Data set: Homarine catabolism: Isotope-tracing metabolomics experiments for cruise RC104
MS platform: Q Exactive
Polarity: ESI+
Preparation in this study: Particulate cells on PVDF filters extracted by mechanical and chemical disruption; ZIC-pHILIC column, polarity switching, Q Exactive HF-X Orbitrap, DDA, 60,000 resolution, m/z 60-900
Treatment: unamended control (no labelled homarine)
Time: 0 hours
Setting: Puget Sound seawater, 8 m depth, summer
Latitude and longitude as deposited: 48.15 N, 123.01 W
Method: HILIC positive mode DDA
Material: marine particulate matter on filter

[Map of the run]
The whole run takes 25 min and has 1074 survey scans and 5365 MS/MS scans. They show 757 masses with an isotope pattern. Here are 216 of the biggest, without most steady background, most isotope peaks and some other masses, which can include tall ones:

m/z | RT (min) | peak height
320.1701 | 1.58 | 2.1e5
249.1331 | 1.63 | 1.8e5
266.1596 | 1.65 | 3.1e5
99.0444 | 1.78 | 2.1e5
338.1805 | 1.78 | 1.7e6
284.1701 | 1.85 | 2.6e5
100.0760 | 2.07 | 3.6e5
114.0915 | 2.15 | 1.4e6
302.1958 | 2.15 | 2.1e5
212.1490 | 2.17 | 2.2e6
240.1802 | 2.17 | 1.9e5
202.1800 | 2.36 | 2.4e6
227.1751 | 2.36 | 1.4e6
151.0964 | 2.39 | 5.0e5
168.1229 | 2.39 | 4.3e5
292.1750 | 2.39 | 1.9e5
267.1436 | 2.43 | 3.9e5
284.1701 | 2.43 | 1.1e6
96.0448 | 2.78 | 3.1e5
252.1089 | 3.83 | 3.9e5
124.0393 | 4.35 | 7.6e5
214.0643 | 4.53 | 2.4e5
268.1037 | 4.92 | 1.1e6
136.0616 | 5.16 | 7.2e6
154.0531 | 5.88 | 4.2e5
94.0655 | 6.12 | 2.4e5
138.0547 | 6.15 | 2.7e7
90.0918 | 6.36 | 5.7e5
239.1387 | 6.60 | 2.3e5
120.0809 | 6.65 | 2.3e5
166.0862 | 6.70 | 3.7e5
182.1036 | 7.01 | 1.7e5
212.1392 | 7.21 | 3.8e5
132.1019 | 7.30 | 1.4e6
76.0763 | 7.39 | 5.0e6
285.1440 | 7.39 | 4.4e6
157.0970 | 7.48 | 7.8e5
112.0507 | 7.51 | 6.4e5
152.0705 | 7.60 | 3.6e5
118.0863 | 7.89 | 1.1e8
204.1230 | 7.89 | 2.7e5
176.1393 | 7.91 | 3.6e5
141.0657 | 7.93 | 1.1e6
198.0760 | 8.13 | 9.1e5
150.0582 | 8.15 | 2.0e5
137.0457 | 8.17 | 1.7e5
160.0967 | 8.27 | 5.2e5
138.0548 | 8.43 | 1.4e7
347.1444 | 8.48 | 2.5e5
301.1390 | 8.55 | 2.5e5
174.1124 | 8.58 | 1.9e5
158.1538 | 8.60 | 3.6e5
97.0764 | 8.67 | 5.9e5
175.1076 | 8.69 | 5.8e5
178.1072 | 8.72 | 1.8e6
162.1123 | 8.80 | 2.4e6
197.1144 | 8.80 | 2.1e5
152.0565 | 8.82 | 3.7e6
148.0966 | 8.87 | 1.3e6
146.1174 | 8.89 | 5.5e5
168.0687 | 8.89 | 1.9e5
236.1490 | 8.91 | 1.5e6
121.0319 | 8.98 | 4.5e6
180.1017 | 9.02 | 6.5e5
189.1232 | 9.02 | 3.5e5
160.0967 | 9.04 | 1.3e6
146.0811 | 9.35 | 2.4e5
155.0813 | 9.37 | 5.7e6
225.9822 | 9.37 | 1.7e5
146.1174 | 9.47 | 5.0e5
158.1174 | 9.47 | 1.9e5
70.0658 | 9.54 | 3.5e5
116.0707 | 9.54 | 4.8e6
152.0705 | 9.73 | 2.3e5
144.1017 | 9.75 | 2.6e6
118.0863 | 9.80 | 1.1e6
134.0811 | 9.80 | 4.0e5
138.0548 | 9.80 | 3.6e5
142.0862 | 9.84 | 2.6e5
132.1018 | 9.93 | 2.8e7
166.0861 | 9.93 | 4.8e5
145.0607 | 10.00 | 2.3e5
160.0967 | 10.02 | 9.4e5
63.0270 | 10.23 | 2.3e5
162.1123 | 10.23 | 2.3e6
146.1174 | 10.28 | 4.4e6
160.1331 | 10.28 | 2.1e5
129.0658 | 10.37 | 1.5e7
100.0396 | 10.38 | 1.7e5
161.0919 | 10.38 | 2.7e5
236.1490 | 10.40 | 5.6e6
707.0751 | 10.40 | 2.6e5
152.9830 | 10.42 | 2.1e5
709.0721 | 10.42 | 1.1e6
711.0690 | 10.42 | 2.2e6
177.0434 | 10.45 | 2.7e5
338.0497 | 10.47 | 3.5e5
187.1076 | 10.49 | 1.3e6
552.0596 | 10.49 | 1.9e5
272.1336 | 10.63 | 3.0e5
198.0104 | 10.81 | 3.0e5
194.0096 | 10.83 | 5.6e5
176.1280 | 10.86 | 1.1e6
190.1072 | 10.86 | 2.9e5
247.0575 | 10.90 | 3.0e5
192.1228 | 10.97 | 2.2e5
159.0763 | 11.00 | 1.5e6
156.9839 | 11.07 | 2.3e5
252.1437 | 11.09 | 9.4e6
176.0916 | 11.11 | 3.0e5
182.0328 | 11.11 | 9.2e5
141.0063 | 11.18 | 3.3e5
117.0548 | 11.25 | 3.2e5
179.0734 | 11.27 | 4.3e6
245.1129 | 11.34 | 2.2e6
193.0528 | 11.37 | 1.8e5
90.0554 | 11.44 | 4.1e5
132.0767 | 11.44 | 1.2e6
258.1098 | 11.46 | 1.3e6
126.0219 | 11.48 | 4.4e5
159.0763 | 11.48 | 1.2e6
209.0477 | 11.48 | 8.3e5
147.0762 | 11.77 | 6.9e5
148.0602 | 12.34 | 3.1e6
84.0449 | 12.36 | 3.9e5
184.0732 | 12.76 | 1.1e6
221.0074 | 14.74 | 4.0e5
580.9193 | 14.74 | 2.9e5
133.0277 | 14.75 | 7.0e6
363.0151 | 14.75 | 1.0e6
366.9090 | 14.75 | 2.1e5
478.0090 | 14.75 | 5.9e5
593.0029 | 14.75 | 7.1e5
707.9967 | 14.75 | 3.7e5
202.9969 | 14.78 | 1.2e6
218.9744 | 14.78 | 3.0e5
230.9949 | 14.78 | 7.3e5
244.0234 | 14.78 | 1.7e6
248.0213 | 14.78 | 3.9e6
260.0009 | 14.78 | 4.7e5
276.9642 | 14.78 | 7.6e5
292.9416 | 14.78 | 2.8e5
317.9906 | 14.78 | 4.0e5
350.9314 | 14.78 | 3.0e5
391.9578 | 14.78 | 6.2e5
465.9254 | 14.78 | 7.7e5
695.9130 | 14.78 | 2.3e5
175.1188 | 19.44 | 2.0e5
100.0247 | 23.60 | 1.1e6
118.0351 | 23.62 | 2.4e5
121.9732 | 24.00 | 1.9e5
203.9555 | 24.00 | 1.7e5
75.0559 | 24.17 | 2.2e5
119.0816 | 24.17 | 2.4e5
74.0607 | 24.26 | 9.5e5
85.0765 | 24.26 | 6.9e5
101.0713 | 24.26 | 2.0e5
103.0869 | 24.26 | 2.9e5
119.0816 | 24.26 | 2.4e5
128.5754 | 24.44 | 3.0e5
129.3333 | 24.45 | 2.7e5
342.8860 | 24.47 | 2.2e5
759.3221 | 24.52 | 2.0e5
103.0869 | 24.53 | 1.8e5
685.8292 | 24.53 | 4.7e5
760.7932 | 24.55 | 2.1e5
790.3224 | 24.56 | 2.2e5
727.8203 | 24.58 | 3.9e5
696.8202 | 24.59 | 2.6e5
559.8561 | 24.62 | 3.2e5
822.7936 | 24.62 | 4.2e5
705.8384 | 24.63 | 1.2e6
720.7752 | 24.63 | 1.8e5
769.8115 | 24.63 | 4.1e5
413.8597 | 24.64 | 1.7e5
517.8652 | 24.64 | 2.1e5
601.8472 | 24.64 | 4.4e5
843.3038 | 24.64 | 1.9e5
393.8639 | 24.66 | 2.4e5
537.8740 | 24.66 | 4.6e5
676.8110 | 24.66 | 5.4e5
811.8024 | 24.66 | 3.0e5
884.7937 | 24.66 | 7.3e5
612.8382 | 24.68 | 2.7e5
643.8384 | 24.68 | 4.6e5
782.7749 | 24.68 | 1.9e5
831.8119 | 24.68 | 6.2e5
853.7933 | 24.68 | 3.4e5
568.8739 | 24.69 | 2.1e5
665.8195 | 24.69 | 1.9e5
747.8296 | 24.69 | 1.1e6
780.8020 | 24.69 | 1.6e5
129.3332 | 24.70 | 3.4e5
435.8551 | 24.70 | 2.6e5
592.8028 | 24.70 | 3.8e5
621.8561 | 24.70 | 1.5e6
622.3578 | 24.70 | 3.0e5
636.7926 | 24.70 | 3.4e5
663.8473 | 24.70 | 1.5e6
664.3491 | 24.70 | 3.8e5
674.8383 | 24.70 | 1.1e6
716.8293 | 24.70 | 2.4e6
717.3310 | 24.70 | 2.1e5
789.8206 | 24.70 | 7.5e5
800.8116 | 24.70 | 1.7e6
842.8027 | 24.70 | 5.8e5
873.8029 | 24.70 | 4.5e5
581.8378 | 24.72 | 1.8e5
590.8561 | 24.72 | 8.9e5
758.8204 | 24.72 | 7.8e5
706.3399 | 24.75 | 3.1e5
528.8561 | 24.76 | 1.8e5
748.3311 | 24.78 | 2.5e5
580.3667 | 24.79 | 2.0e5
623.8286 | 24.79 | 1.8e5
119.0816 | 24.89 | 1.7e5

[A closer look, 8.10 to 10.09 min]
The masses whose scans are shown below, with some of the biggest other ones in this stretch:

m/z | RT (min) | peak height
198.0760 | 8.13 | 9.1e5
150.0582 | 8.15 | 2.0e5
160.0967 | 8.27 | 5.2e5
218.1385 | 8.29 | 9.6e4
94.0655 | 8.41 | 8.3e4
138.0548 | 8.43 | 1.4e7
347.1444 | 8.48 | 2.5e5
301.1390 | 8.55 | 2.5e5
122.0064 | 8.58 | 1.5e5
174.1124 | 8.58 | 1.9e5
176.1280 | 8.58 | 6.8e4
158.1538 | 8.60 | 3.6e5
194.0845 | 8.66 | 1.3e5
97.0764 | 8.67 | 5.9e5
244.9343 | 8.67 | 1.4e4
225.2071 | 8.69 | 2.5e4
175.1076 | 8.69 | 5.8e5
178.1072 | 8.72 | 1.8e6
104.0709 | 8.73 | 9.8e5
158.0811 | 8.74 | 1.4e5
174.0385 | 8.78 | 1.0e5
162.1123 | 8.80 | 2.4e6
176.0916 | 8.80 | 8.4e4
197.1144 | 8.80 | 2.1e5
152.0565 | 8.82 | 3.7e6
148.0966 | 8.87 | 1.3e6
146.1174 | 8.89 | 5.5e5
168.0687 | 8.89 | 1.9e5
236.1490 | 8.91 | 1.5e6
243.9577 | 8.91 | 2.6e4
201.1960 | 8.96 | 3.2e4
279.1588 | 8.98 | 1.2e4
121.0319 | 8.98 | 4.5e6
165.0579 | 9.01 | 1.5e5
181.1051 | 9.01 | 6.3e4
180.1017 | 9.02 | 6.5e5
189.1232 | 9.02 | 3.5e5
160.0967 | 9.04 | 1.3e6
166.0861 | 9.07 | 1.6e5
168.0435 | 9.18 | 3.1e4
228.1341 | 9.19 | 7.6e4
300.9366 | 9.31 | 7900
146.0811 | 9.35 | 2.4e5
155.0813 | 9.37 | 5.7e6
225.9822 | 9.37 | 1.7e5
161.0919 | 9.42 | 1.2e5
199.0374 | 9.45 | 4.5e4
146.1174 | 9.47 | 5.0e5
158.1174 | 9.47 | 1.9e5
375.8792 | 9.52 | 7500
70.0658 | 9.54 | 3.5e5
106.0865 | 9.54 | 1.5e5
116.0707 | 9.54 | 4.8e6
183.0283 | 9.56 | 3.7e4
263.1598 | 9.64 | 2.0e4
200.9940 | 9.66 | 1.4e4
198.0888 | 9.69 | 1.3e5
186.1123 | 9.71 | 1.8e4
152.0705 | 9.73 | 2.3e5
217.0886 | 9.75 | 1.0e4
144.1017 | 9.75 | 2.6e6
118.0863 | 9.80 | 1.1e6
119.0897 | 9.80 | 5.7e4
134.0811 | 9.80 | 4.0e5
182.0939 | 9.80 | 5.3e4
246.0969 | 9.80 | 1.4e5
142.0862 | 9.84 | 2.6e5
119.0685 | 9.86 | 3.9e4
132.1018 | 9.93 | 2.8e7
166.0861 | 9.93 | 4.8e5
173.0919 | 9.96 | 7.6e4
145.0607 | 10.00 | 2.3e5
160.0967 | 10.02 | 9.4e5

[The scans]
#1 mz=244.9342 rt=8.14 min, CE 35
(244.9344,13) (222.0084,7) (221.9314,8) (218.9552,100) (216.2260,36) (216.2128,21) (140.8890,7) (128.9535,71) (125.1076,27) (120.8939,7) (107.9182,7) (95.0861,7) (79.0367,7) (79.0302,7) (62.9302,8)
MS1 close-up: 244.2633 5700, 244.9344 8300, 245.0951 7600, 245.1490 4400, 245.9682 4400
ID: Likely inorganic or metal-containing ion. (p = 0.80) The spectrum may be mixed.

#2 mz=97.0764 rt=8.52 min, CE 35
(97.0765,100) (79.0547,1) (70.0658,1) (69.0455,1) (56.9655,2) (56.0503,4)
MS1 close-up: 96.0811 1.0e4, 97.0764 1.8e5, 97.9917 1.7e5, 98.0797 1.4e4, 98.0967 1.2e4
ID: Tentative composition C5H9N2+. (p = 0.59).
Assigned peaks: m/z 97.0765 C5H9N2+ (precursor); m/z 70.0658 C4H8N+ (HCN lost); m/z 69.0455 C3H5N2+ (C2H4 lost); m/z 56.0503 C3H6N+ (C2H3N lost)

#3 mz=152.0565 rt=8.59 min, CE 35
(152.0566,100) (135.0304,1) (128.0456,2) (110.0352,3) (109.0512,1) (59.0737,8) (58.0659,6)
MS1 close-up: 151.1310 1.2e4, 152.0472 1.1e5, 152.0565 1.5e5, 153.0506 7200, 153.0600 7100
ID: Precursor loses NH3 to 135.0304, HNCO to 109.0512. By mass alone: 135.0304 C5H3N4O+, 110.0352 C4H4N3O+, 109.0512 C4H5N4+. No confident formula. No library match.

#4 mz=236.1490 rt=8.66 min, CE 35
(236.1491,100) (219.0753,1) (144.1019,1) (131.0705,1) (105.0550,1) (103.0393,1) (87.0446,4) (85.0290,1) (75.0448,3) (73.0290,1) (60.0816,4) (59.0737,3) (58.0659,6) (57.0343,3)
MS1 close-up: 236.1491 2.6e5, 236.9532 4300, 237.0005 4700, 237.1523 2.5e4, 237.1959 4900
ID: Likely C[N+](C)(C)C(CCOCC(O)CO)C(=O)[O-] (C10H21NO5, [M+H]+). (p = 0.76). Class: Carboxylic acids and derivatives.
Possible structures for C10H21NO5 [M+H]+ (probability): C[N+](C)(C)C(CCOCC(O)CO)C(=O)[O-] 0.76; other 0.24
Assigned peaks: m/z 236.1491 C10H22NO5+ (precursor); m/z 144.1019 C7H14NO2+ (C3H8O3 lost); m/z 131.0705 C6H11O3+ (C4H11NO2 lost); m/z 105.0550 C4H9O3+ (C6H13NO2 lost); m/z 103.0393 C4H7O3+ (C6H15NO2 lost); m/z 87.0446 C4H7O2+ (C6H15NO3 lost); m/z 85.0290 C4H5O2+; m/z 75.0448 C3H7O2+ (C7H15NO3 lost); m/z 73.0290 C3H5O2+ (C7H17NO3 lost); m/z 60.0816 C3H10N+ protonated trimethylamine; m/z 58.0659 C3H8N+ (C7H14O5 lost); m/z 57.0343 C3H5O+ (C7H17NO4 lost)

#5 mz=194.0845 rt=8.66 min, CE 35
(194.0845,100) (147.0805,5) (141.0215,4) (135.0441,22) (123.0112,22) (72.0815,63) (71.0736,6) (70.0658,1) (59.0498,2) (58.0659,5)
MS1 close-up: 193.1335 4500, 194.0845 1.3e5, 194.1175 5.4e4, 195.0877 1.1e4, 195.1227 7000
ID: Tentative composition C7H16NO3S+. (p = 0.77).
Assigned peaks: m/z 194.0845 C7H16NO3S+ (precursor); m/z 123.0112 C3H7O3S+ (C4H9N lost); m/z 72.0815 C4H10N+ (C3H6O3S lost); m/z 58.0659 C3H8N+ (C4H8O3S lost)

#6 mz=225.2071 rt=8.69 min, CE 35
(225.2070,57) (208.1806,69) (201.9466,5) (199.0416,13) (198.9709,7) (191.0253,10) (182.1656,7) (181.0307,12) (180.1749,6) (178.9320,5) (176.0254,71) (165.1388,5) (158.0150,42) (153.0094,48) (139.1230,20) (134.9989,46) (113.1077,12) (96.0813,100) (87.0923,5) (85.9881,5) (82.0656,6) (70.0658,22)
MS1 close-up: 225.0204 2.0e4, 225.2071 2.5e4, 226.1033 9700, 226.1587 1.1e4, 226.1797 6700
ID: C12H25N4+; most likely C12H24N4 as [M+H]+. No structure assigned.

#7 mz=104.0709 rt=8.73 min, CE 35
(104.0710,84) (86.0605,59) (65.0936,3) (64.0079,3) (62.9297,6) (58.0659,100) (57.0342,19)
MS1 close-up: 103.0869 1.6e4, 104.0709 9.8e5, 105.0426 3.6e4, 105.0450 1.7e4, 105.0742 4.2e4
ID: Tentatively 3-aminoisobutanoic acid, CC(CN)C(=O)O or a related isomer (C4H9NO2, [M+H]+). (p = 0.58).
Possible structures for C4H9NO2 [M+H]+ (probability): 3-aminoisobutanoic acid, CC(CN)C(=O)O 0.18; other 0.82
Assigned peaks: m/z 104.0710 C4H10NO2+ (precursor); m/z 86.0605 C4H8NO+ (H2O lost); m/z 58.0659 C3H8N+ (CH2O2 lost); m/z 57.0342 C3H5O+ (CH5NO lost)

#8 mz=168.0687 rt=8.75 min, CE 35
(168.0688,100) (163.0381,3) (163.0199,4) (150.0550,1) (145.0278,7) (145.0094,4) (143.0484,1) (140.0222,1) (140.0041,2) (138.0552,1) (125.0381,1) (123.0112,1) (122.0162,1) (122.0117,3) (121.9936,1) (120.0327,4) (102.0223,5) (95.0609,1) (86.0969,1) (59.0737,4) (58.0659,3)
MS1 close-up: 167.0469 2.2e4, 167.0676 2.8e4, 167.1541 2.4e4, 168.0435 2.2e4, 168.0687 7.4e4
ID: Tentative composition C5H14NO3S+. This scan alone may not settle the call.

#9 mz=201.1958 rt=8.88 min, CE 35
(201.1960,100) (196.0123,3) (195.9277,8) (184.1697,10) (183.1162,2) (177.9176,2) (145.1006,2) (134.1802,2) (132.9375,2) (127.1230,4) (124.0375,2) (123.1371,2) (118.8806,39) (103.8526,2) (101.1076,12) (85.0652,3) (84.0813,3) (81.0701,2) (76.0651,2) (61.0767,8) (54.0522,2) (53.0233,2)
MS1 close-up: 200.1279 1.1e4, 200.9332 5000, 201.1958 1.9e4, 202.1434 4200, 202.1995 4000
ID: Precursor loses NH3 to 184.1697. By mass alone: 127.1230 C7H15N2+, 101.1076 C5H13N2+, 85.0652 C5H9O+, 84.0813 C5H10N+, 61.0767 C2H9N2+. No confident formula. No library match.

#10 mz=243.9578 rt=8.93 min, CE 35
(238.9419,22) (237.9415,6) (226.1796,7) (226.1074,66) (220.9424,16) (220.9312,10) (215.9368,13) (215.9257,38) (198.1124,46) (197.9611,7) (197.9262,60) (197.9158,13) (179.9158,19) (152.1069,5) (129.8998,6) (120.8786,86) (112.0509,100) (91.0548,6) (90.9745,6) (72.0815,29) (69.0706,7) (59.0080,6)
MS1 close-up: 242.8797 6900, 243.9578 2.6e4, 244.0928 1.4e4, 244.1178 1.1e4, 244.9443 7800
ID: Likely inorganic or metal-containing ion. (p = 0.80) The spectrum may be mixed.

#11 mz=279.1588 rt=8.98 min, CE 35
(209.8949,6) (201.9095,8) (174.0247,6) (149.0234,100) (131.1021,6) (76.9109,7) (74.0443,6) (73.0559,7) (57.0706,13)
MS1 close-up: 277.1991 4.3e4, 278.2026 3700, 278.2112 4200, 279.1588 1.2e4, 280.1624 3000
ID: Tentatively Dibutyl phthalate, CCCCOC(=O)c1ccccc1C(=O)OCCCC or a related isomer (C16H22O4, [M+H]+). (p = 0.53). Class: Benzene and substituted derivatives.
Assigned peaks: m/z 149.0234 C8H5O3+ (C8H18O lost); m/z 57.0706 C4H9+

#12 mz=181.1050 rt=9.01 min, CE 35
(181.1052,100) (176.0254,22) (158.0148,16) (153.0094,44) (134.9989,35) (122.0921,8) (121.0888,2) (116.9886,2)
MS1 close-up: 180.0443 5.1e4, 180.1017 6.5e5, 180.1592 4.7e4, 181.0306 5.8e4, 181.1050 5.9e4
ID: The ion is C10H14NO2+. What was isolated is the M+1 isotope of that ion. The spectrum may be mixed.

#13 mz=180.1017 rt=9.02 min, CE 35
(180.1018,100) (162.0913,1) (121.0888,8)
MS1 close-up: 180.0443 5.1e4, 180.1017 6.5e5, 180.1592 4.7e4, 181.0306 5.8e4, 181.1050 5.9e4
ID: C10H14NO2+; most likely C10H13NO2 as [M+H]+. No structure assigned. (p = 0.85).
Assigned peaks: m/z 180.1018 C10H14NO2+ (precursor); m/z 162.0913 C10H12NO+ (H2O lost); m/z 121.0888 C8H11N+•

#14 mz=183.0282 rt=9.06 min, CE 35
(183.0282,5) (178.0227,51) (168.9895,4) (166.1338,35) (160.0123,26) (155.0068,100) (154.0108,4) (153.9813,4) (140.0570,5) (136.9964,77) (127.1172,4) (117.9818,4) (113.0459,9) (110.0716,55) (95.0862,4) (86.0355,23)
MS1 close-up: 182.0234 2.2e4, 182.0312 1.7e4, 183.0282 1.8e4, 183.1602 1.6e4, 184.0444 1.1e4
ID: No confident formula. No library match. The spectrum may be mixed.

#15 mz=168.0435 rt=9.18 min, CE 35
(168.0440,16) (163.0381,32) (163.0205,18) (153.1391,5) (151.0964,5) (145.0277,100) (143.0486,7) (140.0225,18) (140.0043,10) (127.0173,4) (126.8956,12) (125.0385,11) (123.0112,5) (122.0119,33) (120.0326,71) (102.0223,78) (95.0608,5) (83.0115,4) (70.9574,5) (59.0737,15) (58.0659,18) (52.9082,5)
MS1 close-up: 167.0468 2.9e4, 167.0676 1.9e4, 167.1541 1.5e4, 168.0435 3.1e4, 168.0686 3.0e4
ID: By mass alone: 95.0608 C5H7N2+. No confident formula. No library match. The spectrum may be mixed.

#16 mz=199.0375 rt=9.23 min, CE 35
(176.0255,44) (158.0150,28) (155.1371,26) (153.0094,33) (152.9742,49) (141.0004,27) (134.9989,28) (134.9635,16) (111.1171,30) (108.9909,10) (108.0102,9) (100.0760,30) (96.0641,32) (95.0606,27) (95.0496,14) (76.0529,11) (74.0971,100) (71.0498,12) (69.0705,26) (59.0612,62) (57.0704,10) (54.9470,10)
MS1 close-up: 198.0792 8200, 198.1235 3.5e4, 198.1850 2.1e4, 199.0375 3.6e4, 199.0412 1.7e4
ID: By mass alone: 95.0606 C5H7N2+, 95.0496 C6H7O+, 71.0498 C4H7O+, 57.0704 C4H9+. No confident formula. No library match. The spectrum may be mixed.

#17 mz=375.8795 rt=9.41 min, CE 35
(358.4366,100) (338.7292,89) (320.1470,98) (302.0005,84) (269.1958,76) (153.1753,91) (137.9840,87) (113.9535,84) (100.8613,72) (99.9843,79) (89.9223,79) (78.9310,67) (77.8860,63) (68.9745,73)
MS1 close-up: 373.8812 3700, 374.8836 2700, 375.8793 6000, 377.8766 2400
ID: Likely inorganic or metal-containing ion. (p = 0.65)

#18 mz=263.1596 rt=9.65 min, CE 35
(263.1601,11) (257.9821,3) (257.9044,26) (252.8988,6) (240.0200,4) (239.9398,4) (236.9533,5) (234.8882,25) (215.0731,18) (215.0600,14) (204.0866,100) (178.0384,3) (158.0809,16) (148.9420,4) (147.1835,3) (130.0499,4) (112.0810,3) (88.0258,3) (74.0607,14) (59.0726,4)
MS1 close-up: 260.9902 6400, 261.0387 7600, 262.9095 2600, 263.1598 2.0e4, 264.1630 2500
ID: Precursor loses C3H9N to 204.0866. By mass alone: 74.0607 C3H8NO+. Ranked ion formulas (unconfirmed): C11H23N2O5+, score 0.25. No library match.

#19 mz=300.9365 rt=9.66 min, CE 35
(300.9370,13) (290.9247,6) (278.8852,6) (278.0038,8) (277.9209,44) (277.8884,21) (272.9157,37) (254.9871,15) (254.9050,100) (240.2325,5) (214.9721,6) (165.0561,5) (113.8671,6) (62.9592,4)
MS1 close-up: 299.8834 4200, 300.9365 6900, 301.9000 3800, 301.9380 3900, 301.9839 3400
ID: Likely inorganic or metal-containing ion. (p = 0.80)

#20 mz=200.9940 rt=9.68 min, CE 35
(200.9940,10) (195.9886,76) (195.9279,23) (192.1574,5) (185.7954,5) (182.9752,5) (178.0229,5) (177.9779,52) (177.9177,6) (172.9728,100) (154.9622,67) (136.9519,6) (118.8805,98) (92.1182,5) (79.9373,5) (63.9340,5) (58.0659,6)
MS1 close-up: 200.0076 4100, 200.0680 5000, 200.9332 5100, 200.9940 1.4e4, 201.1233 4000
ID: Likely inorganic or metal-containing ion. (p = 0.80) The spectrum may be mixed.

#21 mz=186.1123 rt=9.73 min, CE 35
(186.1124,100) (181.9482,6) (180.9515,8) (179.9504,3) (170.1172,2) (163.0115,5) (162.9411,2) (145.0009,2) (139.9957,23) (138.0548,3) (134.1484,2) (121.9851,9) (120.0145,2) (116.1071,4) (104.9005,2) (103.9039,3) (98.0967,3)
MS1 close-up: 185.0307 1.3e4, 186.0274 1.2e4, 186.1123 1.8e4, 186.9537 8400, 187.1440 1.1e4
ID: Tentative composition C9H16NO3+. This scan alone may not settle the call. The spectrum may be mixed.

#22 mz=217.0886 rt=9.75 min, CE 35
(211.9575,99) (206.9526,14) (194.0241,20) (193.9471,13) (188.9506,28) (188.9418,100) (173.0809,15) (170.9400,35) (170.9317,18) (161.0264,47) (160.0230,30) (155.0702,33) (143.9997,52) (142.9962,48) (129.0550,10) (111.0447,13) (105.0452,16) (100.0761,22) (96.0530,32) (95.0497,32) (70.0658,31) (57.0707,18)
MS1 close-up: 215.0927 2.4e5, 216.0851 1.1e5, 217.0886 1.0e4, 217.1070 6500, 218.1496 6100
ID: Precursor loses C4H8 to 161.0264. By mass alone: 155.0702 C8H11O3+, 129.0550 C6H9O3+, 111.0447 C6H7O2+, 95.0497 C6H7O+. No confident formula. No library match. The spectrum may be mixed.

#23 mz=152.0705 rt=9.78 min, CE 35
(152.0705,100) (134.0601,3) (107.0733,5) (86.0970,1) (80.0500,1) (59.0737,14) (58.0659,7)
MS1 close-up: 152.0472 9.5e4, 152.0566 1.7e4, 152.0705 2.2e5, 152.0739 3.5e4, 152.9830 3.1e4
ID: C8H10NO2+; most likely C8H9NO2 as [M+H]+. No structure assigned.

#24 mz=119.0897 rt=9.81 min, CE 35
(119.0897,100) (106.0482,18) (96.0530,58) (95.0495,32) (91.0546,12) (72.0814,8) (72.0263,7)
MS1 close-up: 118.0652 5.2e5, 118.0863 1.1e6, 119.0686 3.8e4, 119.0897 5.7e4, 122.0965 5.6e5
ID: No confident formula. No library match.

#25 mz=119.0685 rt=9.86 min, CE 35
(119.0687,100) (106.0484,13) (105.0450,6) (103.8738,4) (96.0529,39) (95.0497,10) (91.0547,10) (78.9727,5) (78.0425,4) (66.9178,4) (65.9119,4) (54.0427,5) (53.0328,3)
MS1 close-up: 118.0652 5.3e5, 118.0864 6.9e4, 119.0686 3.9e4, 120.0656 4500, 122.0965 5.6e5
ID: Tentative composition C8H8N+. What was isolated is the M+1 isotope of that ion.

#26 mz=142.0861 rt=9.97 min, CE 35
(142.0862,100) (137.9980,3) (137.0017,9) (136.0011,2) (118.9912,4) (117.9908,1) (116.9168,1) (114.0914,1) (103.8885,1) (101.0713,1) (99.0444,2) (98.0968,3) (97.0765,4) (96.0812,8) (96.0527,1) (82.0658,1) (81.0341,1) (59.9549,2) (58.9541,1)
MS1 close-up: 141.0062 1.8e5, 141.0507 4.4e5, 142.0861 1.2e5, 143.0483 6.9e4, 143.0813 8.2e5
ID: C7H12NO2+; most likely C7H11NO2 as [M+H]+. No structure assigned.

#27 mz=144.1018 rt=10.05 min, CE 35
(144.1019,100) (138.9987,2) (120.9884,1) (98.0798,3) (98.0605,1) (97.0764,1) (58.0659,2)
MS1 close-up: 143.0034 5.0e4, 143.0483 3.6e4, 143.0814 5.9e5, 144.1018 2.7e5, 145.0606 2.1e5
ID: The ion is C7H14NO2+.

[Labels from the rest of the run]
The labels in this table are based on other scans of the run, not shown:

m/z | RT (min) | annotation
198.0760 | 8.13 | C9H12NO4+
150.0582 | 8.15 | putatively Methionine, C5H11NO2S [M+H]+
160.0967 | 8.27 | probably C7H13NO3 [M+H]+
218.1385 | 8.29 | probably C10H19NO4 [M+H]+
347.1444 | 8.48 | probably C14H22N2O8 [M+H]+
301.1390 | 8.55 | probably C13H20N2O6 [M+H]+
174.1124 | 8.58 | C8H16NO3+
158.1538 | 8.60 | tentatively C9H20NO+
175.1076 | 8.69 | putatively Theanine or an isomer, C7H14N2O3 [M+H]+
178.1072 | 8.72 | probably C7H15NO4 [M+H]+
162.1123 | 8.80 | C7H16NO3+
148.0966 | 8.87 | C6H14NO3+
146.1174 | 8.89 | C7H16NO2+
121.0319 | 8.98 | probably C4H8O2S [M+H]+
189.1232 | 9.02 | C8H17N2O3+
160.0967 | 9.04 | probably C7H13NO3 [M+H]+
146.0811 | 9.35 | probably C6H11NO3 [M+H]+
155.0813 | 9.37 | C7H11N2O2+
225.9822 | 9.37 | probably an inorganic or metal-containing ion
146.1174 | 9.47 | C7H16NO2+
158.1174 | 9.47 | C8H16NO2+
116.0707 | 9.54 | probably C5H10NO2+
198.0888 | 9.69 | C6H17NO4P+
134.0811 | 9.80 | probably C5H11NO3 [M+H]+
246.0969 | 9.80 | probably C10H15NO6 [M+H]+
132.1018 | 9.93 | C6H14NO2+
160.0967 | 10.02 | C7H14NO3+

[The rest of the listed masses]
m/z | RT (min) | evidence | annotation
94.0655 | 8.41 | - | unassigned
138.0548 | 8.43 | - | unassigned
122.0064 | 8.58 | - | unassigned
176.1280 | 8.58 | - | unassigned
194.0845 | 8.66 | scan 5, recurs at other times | tentatively C7H16NO3S+ (perhaps background, or a peak's tail)
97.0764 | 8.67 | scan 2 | tentatively C5H9N2+
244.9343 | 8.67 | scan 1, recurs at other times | probably an inorganic or metal-containing ion (perhaps background, or a peak's tail)
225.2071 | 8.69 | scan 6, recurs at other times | probably C12H24N4 [M+H]+ (perhaps background, or a peak's tail)
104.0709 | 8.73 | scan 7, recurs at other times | tentatively 3-aminoisobutanoic acid or an isomer, C4H9NO2 [M+H]+ (perhaps background, or a peak's tail)
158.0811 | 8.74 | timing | probably [M+H-NH3]+ of the molecule that gives 175.1076 (putatively Theanine or an isomer)
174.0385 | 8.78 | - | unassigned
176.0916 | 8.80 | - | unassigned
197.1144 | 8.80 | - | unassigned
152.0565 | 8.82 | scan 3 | unassigned
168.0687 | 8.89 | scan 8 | tentatively C5H14NO3S+
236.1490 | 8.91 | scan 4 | likely C[N+](C)(C)C(CCOCC(O)CO)C(=O)[O-], C10H21NO5 [M+H]+
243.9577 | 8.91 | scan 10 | probably an inorganic or metal-containing ion
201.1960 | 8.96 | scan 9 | unassigned
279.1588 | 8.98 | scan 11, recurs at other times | tentatively Dibutyl phthalate or an isomer, C16H22O4 [M+H]+, usually a lab contaminant (perhaps background, or a peak's tail)
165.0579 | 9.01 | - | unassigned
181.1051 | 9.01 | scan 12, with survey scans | probably an isotope peak of 180.1017
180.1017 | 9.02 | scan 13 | probably C10H13NO2 [M+H]+
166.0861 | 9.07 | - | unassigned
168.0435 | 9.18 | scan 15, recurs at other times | unassigned (perhaps background, or a peak's tail)
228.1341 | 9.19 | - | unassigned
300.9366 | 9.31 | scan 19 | probably an inorganic or metal-containing ion
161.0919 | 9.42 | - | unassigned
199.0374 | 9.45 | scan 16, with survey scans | probably an isotope peak of 197.0395
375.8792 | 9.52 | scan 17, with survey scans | probably an isotope peak of 373.8814
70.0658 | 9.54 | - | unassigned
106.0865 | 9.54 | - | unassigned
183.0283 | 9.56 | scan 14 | unassigned
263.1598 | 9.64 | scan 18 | unassigned
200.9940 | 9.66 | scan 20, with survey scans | probably an isotope peak of 198.9969
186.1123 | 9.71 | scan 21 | tentatively C9H16NO3+ (the spectrum may be mixed)
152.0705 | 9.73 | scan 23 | probably C8H9NO2 [M+H]+
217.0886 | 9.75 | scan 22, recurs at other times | unassigned (perhaps background, or a peak's tail)
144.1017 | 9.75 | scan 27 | probably C7H14NO2+
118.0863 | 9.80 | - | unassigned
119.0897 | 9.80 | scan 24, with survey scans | probably an isotope peak of 118.0863
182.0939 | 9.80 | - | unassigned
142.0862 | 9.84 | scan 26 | probably C7H11NO2 [M+H]+
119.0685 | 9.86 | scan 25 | perhaps an isotope peak of C8H8N+
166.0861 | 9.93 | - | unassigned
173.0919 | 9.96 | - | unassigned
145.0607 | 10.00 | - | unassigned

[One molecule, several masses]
- At 8.69 min, 2 masses probably come from one molecule, putatively Theanine or an isomer (C7H14N2O3): 175.1076 [M+H]+ and 158.0811 [M+H-NH3]+.